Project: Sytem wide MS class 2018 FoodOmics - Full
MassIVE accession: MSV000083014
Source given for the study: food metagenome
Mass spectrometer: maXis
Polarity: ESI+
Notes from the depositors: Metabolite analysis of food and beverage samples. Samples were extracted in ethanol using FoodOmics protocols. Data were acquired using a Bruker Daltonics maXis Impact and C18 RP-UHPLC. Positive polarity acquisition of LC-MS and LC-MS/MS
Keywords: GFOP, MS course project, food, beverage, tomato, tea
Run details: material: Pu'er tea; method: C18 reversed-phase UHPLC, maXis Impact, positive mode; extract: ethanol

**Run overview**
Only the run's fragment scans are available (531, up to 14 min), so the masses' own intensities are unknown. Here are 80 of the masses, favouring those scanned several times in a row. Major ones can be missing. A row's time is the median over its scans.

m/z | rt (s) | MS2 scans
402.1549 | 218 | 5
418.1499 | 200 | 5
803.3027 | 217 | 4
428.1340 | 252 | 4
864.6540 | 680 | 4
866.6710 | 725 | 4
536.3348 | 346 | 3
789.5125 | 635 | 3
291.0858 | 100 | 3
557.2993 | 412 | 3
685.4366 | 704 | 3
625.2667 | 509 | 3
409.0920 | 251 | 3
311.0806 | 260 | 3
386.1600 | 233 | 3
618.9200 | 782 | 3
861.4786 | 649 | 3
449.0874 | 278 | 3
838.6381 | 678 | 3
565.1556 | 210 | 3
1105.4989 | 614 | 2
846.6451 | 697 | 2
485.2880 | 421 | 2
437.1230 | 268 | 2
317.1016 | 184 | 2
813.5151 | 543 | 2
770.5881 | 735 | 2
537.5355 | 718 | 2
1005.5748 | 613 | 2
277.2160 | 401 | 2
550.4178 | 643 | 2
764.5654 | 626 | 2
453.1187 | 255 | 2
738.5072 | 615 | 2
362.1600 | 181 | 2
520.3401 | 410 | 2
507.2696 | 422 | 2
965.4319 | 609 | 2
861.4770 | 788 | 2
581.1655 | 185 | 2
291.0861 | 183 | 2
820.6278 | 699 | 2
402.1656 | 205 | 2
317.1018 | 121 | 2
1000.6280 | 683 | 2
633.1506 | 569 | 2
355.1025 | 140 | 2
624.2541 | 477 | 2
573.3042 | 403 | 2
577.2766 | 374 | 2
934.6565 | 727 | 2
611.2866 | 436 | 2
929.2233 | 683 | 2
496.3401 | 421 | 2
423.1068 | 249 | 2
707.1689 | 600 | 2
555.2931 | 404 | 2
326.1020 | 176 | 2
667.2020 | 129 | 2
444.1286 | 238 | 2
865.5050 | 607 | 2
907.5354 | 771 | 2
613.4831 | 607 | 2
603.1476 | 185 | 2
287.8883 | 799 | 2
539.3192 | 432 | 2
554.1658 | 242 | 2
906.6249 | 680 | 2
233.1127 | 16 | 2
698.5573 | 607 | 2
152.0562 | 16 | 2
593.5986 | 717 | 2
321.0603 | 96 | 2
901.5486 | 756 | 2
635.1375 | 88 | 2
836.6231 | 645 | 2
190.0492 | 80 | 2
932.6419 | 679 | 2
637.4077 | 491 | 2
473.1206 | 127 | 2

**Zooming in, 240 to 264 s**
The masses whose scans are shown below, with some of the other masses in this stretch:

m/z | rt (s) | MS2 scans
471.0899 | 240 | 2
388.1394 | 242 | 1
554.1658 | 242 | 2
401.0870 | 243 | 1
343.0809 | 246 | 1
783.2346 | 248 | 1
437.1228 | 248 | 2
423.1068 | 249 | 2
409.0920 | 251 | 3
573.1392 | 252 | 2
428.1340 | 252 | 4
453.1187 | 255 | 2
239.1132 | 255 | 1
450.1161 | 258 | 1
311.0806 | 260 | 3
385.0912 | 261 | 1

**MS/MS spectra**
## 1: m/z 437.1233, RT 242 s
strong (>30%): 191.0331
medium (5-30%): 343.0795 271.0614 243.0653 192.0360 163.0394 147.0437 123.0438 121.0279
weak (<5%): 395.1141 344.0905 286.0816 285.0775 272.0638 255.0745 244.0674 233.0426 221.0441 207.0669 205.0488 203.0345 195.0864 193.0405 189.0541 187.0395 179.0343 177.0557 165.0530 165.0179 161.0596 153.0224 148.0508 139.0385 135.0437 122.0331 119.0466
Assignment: Ion C24H21O8+, likely [M+H]+ of C24H20O8; structure open. Confidence 0.98.
Peak formulas, by exact mass: 343.0795 C18H15O7+ (loss of C6H6O) | 271.0614 C15H11O5+ | 243.0653 C14H11O4+ | 221.0441 C11H9O5+ | 191.0331 C10H7O4+ | 163.0394 C9H7O3+ | 147.0437 C9H7O2+ | 123.0438 C7H7O2+ | 121.0279 C7H5O2+

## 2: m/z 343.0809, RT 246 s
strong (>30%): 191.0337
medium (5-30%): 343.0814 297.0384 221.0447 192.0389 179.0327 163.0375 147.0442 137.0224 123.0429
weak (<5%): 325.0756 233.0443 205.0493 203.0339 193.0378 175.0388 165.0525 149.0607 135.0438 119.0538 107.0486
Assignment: Ion C18H15O7+, likely [M+H]+ of C18H14O7; structure open. Confidence 0.98.
Possible structures for C18H14O7 [M+H]+ (probability): 0.14 O=c1ccc2c(O)cc3c(c2o1)CC(O)C(c1ccc(O)c(O)c1)O3 | 0.10 Phyllocoumarin, O=c1ccc2c3c(c(O)cc2o1)CC(O)C(c1ccc(O)c(O)c1)O3 | 0.76 not listed
Peak formulas, by exact mass: 343.0814 C18H15O7+ precursor | 297.0384 C16H9O6+ (loss of C2H6O) | 221.0447 C11H9O5+ | 203.0339 C11H7O4+ | 191.0337 C10H7O4+ | 179.0327 C9H7O4+ | 163.0375 C9H7O3+ | 147.0442 C9H7O2+ | 137.0224 C7H5O3+ | 123.0429 C7H7O2+

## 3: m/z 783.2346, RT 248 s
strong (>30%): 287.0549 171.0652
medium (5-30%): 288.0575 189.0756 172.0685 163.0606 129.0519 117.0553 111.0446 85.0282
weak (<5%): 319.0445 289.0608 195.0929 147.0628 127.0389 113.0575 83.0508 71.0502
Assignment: Tentatively CC(=O)OC1C(C)OC(Oc2cc(O)c3c(=O)c(OC4OC(COC5OC(C)C(O)C(O)C5O)C(O)C(O)C4O)c(-c4ccc(O)cc4)oc3c2)C(O)C1O or a related isomer (C35H42O20, [M+H]+). Confidence 0.52.
Peak formulas, by exact mass: 287.0549 C15H11O6+ | 189.0756 C8H13O5+ | 171.0652 C8H11O4+ | 163.0606 C6H11O5+ | 127.0389 C6H7O3+ | 117.0553 C5H9O3+ | 111.0446 C6H7O2+ | 85.0282 C4H5O2+

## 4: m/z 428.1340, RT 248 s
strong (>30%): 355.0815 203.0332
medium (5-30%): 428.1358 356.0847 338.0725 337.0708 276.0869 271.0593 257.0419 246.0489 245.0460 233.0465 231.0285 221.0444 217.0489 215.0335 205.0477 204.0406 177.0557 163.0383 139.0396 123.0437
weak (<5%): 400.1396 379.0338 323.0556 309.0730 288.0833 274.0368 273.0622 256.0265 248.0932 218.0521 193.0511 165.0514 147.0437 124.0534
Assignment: Ion C22H22NO8+, likely [M+H]+ of C22H21NO8; structure open. Confidence 0.86.
Peak formulas, by exact mass: 428.1358 C22H22NO8+ precursor | 400.1396 C21H22NO7+ (loss of CO) | 355.0815 C19H15O7+ (loss of C3H7NO) | 337.0708 C19H13O6+ (loss of C3H9NO2) | 309.0730 C18H13O5+ | 276.0869 C14H14NO5+ | 271.0593 C15H11O5+ | 257.0419 C14H9O5+ | 231.0285 C12H7O5+ | 221.0444 C11H9O5+ | 217.0489 C12H9O4+ | 215.0335 C12H7O4+ | 205.0477 C11H9O4+ | 203.0332 C11H7O4+ | 163.0383 C9H7O3+ | 147.0437 C9H7O2+ | 139.0396 C7H7O3+ | 123.0437 C7H7O2+

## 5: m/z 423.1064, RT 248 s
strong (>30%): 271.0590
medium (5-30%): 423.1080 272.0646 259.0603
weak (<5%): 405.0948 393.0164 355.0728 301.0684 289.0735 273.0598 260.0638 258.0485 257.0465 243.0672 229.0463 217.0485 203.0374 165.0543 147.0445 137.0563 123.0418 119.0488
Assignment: Ion C23H19O8+, likely [M+H]+ of C23H18O8; structure open. Confidence 0.92.
Peak formulas, by exact mass: 423.1080 C23H19O8+ precursor | 271.0590 C15H11O5+ | 259.0603 C14H11O5+

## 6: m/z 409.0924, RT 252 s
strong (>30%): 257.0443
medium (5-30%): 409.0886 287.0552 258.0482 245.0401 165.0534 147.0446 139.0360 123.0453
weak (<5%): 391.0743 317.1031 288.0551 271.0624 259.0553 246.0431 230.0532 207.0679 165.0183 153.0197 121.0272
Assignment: Ion C22H17O8+, likely [M+H]+ of C22H16O8; structure open. Confidence 0.96.
Possible structures for C22H17O8 [M]+ (probability): 0.14 Oc1cc(O)c2cc3c4c(c(O)cc3[o+]c2c1)CC(O)C(c1ccc(O)c(O)c1)O4 | 0.86 not listed
Peak formulas, by exact mass: 409.0886 C22H17O8+ precursor | 287.0552 C15H11O6+ | 257.0443 C14H9O5+ | 165.0534 C9H9O3+ | 147.0446 C9H7O2+

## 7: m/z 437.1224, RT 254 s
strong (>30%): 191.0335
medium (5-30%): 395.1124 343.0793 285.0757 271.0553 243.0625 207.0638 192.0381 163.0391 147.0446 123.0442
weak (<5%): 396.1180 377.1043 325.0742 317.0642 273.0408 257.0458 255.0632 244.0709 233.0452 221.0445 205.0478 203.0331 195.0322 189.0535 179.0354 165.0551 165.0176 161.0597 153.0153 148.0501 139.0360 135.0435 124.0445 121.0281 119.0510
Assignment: Ion C24H21O8+, likely [M+H]+ of C24H20O8; structure open. Confidence 0.98.
Peak formulas, by exact mass: 395.1124 C22H19O7+ (loss of C2H2O) | 343.0793 C18H15O7+ (loss of C6H6O) | 285.0757 C16H13O5+ | 255.0632 C15H11O4+ | 221.0445 C11H9O5+ | 207.0638 C11H11O4+ | 191.0335 C10H7O4+ | 165.0551 C9H9O3+ | 165.0176 C8H5O4+ | 163.0391 C9H7O3+ | 147.0446 C9H7O2+ | 135.0435 C8H7O2+ | 123.0442 C7H7O2+

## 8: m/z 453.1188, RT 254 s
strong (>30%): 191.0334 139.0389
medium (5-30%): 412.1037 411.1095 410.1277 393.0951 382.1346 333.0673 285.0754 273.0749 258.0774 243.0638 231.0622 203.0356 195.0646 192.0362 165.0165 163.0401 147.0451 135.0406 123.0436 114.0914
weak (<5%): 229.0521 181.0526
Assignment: Ion C24H21O9+, likely [M+H]+ of C24H20O9; structure open. A better scan would help confirm this. Confidence 0.81.
Possible structures for C24H20O9 [M+H]+ (probability): 0.31 Epigallocatechin 3-O-p-coumarate, O=C(C=Cc1ccc(O)cc1)OC1Cc2c(O)cc(O)cc2OC1c1cc(O)c(O)c(O)c1 | 0.69 not listed
Peak formulas, by exact mass: 393.0951 C22H17O7+ (loss of C2H4O2) | 285.0754 C16H13O5+ | 273.0749 C15H13O5+ | 243.0638 C14H11O4+ | 195.0646 C10H11O4+ | 191.0334 C10H7O4+ | 139.0389 C7H7O3+ | 123.0436 C7H7O2+

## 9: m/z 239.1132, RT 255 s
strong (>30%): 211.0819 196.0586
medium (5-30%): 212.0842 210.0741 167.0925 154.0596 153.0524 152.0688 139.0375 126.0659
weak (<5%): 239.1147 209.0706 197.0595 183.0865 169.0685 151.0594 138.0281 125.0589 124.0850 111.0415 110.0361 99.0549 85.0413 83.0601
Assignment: Tentatively 8-Ethoxycaffeine, CCOc1nc2c(c(=O)n(C)c(=O)n2C)n1C (C10H14N4O3, [M+H]+). Confidence 0.69.
Possible structures for C10H14N4O3 [M+H]+ (probability): 0.69 8-Ethoxycaffeine, CCOc1nc2c(c(=O)n(C)c(=O)n2C)n1C | 0.31 not listed
Peak formulas, by exact mass: 239.1147 C10H15N4O3+ precursor | 211.0819 C8H11N4O3+ (loss of C2H4) | 196.0586 C7H8N4O3+• | 183.0865 C7H11N4O2+ (loss of C3H4O) | 167.0925 C7H11N4O+ (loss of C3H4O2) | 154.0596 C6H8N3O2+ (loss of C4H7NO) | 153.0524 C6H7N3O2+• | 126.0659 C5H8N3O+

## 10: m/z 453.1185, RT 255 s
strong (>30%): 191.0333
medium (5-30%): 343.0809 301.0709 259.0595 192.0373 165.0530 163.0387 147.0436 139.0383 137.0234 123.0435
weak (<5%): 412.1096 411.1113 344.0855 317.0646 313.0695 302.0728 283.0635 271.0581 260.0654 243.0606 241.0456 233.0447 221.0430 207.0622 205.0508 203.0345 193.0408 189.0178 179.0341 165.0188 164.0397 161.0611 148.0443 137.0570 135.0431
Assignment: Tentatively Cinchonain-Ib, O=C1CC(c2ccc(O)c(O)c2)c2c(cc(O)c3c2OC(c2ccc(O)c(O)c2)C(O)C3)O1 (C24H20O9, [M+H]+). Confidence 0.66.
Possible structures for C24H20O9 [M+H]+ (probability): 0.66 Cinchonain-Ib, O=C1CC(c2ccc(O)c(O)c2)c2c(cc(O)c3c2OC(c2ccc(O)c(O)c2)C(O)C3)O1 | 0.05 cinchonain Id, O=C1CC(c2ccc(O)c(O)c2)c2c(O)cc3c(c2O1)CC(O)C(c1ccc(O)c(O)c1)O3 | 0.04 O=C1CC(c2ccc(O)c(O)c2)c2c(cc3c(c2O)CC(O)C(c2ccc(O)c(O)c2)O3)O1 | 0.25 not listed
Peak formulas, by exact mass: 343.0809 C18H15O7+ | 301.0709 C16H13O6+ | 259.0595 C14H11O5+ | 191.0333 C10H7O4+ | 165.0530 C9H9O3+ | 163.0387 C9H7O3+ | 147.0436 C9H7O2+ | 139.0383 C7H7O3+ | 137.0234 C7H5O3+ | 123.0435 C7H7O2+

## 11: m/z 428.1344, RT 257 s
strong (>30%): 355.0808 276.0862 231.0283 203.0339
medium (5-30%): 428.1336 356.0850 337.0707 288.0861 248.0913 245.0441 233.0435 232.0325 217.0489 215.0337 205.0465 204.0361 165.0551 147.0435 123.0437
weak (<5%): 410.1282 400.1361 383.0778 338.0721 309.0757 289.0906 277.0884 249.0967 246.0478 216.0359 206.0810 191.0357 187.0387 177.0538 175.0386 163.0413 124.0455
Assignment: Ion C22H22NO8+, likely [M+H]+ of C22H21NO8; structure open. Confidence 0.91.
Peak formulas, by exact mass: 428.1336 C22H22NO8+ precursor | 355.0808 C19H15O7+ (loss of C3H7NO) | 337.0707 C19H13O6+ (loss of C3H9NO2) | 288.0861 C15H14NO5+ | 276.0862 C14H14NO5+ | 248.0913 C13H14NO4+ | 245.0441 C13H9O5+ | 233.0435 C12H9O5+ | 231.0283 C12H7O5+ | 217.0489 C12H9O4+ | 215.0337 C12H7O4+ | 206.0810 C11H12NO3+ | 203.0339 C11H7O4+ | 175.0386 C10H7O3+ | 165.0551 C9H9O3+ | 147.0435 C9H7O2+ | 123.0437 C7H7O2+

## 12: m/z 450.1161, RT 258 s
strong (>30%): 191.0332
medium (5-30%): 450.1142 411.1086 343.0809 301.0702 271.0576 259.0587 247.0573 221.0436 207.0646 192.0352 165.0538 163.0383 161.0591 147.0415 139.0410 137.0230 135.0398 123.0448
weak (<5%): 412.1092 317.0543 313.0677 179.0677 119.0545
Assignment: Ion C22H21NNaO8+, likely [M+Na]+ of C22H21NO8; structure open. Another ion of the same compound would help confirm this. Confidence 0.84.
Peak formulas, by exact mass: 450.1142 C22H21NNaO8+ precursor | 411.1086 C22H19O8+ (loss of H2NNa) | 343.0809 C18H15O7+ | 301.0702 C16H13O6+ | 247.0573 C11H12NaO5+ | 221.0436 C11H9O5+ | 207.0646 C11H11O4+ | 191.0332 C10H7O4+ | 165.0538 C9H9O3+ | 163.0383 C9H7O3+ | 161.0591 C10H9O2+ | 147.0415 C7H8NaO2+ | 137.0230 C7H5O3+ | 123.0448 C7H7O2+

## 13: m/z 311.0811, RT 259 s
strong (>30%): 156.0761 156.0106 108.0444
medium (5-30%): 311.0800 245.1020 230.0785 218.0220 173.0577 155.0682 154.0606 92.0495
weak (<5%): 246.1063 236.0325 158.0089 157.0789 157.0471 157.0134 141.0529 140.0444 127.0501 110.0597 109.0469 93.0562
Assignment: [M+H]+ of C12H14N4O4S, probably Sulfadimethoxine, COc1cc(NS(=O)(=O)c2ccc(N)cc2)nc(OC)n1. Confidence 0.79. Likely class: Benzene and substituted derivatives.
Possible structures for C12H14N4O4S [M+H]+ (probability): 0.79 Sulfadimethoxine, COc1cc(NS(=O)(=O)c2ccc(N)cc2)nc(OC)n1 | 0.09 sulphamoprine, COc1cc(OC)nc(NS(=O)(=O)c2ccc(N)cc2)n1 | 0.05 Sulfadoxine, COc1ncnc(NS(=O)(=O)c2ccc(N)cc2)c1OC | 0.07 not listed
Peak formulas, by exact mass: 311.0800 C12H15N4O4S+ precursor | 245.1020 C12H13N4O2+ (loss of H2O2S) | 218.0220 C6H8N3O4S+ (loss of C6H7N) | 156.0761 C6H10N3O2+ | 156.0106 C6H6NO2S+ | 154.0606 C6H8N3O2+ | 108.0444 C6H6NO+ | 92.0495 C6H6N+

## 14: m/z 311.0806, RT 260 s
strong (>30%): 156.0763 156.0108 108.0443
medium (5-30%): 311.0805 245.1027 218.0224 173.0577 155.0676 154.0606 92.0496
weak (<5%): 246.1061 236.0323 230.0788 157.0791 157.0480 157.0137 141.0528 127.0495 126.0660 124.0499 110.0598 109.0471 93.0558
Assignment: [M+H]+ of C12H14N4O4S, probably Sulfadimethoxine, COc1cc(NS(=O)(=O)c2ccc(N)cc2)nc(OC)n1. Confidence 0.79. Likely class: Benzene and substituted derivatives.
Possible structures for C12H14N4O4S [M+H]+ (probability): 0.79 Sulfadimethoxine, COc1cc(NS(=O)(=O)c2ccc(N)cc2)nc(OC)n1 | 0.09 sulphamoprine, COc1cc(OC)nc(NS(=O)(=O)c2ccc(N)cc2)n1 | 0.05 Sulfadoxine, COc1ncnc(NS(=O)(=O)c2ccc(N)cc2)c1OC | 0.07 not listed
Peak formulas, by exact mass: 311.0805 C12H15N4O4S+ precursor | 245.1027 C12H13N4O2+ (loss of H2O2S) | 218.0224 C6H8N3O4S+ (loss of C6H7N) | 156.0763 C6H10N3O2+ | 156.0108 C6H6NO2S+ | 154.0606 C6H8N3O2+ | 127.0495 C5H7N2O2+ | 108.0443 C6H6NO+ | 92.0496 C6H6N+

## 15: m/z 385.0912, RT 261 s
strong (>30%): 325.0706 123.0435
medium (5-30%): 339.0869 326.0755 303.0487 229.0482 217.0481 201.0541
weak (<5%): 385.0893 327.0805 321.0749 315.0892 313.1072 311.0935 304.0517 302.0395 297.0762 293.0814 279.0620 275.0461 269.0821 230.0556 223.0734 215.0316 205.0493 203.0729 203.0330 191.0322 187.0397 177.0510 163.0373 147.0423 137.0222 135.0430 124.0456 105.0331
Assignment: Composition C20H17O8+; not identified further. Confidence 0.97.
Peak formulas, by exact mass: 385.0893 C20H17O8+ precursor | 339.0869 C19H15O6+ (loss of CH2O2) | 325.0706 C18H13O6+ (loss of C2H4O2) | 303.0487 C15H11O7+ (loss of C5H6O) | 229.0482 C13H9O4+ | 217.0481 C12H9O4+ | 203.0330 C11H7O4+ | 201.0541 C12H9O3+ | 191.0322 C10H7O4+ | 123.0435 C7H7O2+

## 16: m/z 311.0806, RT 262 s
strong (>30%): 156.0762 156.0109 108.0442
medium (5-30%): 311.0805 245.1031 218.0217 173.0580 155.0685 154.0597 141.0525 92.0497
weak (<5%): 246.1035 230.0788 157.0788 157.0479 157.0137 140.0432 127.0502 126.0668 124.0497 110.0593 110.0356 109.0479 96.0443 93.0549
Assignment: [M+H]+ of C12H14N4O4S, probably Sulfadimethoxine, COc1cc(NS(=O)(=O)c2ccc(N)cc2)nc(OC)n1. Confidence 0.79.
Possible structures for C12H14N4O4S [M+H]+ (probability): 0.79 Sulfadimethoxine, COc1cc(NS(=O)(=O)c2ccc(N)cc2)nc(OC)n1 | 0.09 sulphamoprine, COc1cc(OC)nc(NS(=O)(=O)c2ccc(N)cc2)n1 | 0.05 Sulfadoxine, COc1ncnc(NS(=O)(=O)c2ccc(N)cc2)c1OC | 0.07 not listed
Peak formulas, by exact mass: 311.0805 C12H15N4O4S+ precursor | 245.1031 C12H13N4O2+ (loss of H2O2S) | 218.0217 C6H8N3O4S+ (loss of C6H7N) | 156.0762 C6H10N3O2+ | 156.0109 C6H6NO2S+ | 154.0597 C6H8N3O2+ | 108.0442 C6H6NO+ | 92.0497 C6H6N+

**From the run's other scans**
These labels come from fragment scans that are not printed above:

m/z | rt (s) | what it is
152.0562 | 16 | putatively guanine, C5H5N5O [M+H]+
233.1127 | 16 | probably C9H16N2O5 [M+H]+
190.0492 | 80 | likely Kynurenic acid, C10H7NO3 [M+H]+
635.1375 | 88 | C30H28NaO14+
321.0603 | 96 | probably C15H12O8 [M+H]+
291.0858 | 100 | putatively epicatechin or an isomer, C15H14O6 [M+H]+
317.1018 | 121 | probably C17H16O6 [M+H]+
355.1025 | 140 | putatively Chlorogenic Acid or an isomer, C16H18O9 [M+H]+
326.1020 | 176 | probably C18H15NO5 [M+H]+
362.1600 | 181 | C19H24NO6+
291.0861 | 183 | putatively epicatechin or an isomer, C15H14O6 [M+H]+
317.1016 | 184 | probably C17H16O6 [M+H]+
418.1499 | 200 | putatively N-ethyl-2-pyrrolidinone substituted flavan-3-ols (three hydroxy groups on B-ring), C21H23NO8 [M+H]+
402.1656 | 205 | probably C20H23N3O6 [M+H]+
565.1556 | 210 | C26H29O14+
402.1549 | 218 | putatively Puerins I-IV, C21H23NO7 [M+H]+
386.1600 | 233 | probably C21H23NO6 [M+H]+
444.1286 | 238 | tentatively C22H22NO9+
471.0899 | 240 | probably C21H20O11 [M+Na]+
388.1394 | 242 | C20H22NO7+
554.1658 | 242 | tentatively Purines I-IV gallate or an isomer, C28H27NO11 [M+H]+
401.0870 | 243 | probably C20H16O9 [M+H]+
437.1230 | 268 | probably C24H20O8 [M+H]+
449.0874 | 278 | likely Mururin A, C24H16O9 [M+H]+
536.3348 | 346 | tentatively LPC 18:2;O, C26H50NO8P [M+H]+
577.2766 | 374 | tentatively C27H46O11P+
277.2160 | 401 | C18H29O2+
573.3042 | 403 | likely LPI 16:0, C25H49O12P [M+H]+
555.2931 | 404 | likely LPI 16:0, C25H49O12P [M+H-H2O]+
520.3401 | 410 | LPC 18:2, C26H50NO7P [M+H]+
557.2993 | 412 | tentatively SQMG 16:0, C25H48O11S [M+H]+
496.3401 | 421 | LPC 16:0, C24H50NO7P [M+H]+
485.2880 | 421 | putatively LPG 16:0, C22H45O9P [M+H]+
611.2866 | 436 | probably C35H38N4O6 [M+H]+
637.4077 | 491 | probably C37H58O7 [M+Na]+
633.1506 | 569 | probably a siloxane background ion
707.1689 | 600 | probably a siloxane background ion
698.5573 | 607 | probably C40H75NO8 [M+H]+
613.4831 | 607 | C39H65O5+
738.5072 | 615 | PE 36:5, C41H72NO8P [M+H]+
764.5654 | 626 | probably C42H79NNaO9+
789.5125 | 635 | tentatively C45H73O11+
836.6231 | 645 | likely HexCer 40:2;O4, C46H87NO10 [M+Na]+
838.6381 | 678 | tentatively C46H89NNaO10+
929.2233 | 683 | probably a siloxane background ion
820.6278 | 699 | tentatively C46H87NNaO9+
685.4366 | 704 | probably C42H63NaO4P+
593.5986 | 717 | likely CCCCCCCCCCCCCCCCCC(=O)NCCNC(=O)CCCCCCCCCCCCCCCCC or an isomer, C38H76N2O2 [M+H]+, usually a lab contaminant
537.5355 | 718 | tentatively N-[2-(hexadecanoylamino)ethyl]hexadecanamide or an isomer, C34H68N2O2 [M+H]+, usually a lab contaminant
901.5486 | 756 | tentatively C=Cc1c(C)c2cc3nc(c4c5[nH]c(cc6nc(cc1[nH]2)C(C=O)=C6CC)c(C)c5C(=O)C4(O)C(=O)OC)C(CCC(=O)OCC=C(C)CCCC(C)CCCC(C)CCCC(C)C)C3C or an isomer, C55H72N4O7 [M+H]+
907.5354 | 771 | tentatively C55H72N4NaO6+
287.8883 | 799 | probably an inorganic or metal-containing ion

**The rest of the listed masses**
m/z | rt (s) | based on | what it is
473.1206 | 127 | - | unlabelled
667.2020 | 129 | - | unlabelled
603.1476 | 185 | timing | probably [2M+Na]+ of the molecule that gives 291.0861 (putatively epicatechin or an isomer)
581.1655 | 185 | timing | probably [2M+H]+ of the molecule that gives 291.0861 (putatively epicatechin or an isomer)
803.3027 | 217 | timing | probably [2M+H]+ of the molecule that gives 402.1549 (putatively Puerins I-IV)
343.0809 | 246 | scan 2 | probably C18H14O7 [M+H]+
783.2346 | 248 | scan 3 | tentatively CC(=O)OC1C(C)OC(Oc2cc(O)c3c(=O)c(OC4OC(COC5OC(C)C(O)C(O)C5O)C(O)C(O)C4O)c(-c4ccc(O)cc4)oc3c2)C(O)C1O or an isomer, C35H42O20 [M+H]+
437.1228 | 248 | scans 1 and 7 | probably C24H20O8 [M+H]+
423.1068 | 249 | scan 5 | probably C23H18O8 [M+H]+
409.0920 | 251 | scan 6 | probably C22H16O8 [M+H]+
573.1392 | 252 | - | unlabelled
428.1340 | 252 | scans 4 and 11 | probably C22H21NO8 [M+H]+
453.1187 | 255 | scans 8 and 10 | tentatively Cinchonain-Ib, C24H20O9 [M+H]+
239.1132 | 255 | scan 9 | tentatively 8-Ethoxycaffeine, C10H14N4O3 [M+H]+
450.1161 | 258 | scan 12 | probably C22H21NO8 [M+Na]+
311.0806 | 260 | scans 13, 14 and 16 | likely Sulfadimethoxine, C12H14N4O4S [M+H]+, often an added standard
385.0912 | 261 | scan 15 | C20H17O8+
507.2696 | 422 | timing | probably [M+Na]+ of the molecule that gives 485.2880 (putatively LPG 16:0)
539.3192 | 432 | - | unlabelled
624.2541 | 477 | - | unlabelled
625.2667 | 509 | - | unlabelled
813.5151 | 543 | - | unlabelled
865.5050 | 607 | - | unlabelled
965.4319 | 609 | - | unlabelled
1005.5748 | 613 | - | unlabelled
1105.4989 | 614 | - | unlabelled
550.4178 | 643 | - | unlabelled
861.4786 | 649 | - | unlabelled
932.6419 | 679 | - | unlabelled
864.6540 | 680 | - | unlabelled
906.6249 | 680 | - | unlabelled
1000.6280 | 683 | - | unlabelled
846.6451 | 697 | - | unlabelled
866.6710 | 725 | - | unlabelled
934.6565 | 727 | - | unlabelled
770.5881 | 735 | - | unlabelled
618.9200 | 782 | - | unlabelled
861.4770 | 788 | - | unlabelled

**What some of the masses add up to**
- At 183 s, 3 masses probably come from one molecule, putatively epicatechin or an isomer (C15H14O6): 291.0861 [M+H]+, 581.1655 [2M+H]+ and 603.1476 [2M+Na]+.
- At 218 s, 2 masses probably come from one molecule, putatively Puerins I-IV (C21H23NO7): 402.1549 [M+H]+ and 803.3027 [2M+H]+.
- At 421 s, 2 masses probably come from one molecule, putatively LPG 16:0 (C22H45O9P): 485.2880 [M+H]+ and 507.2696 [M+Na]+.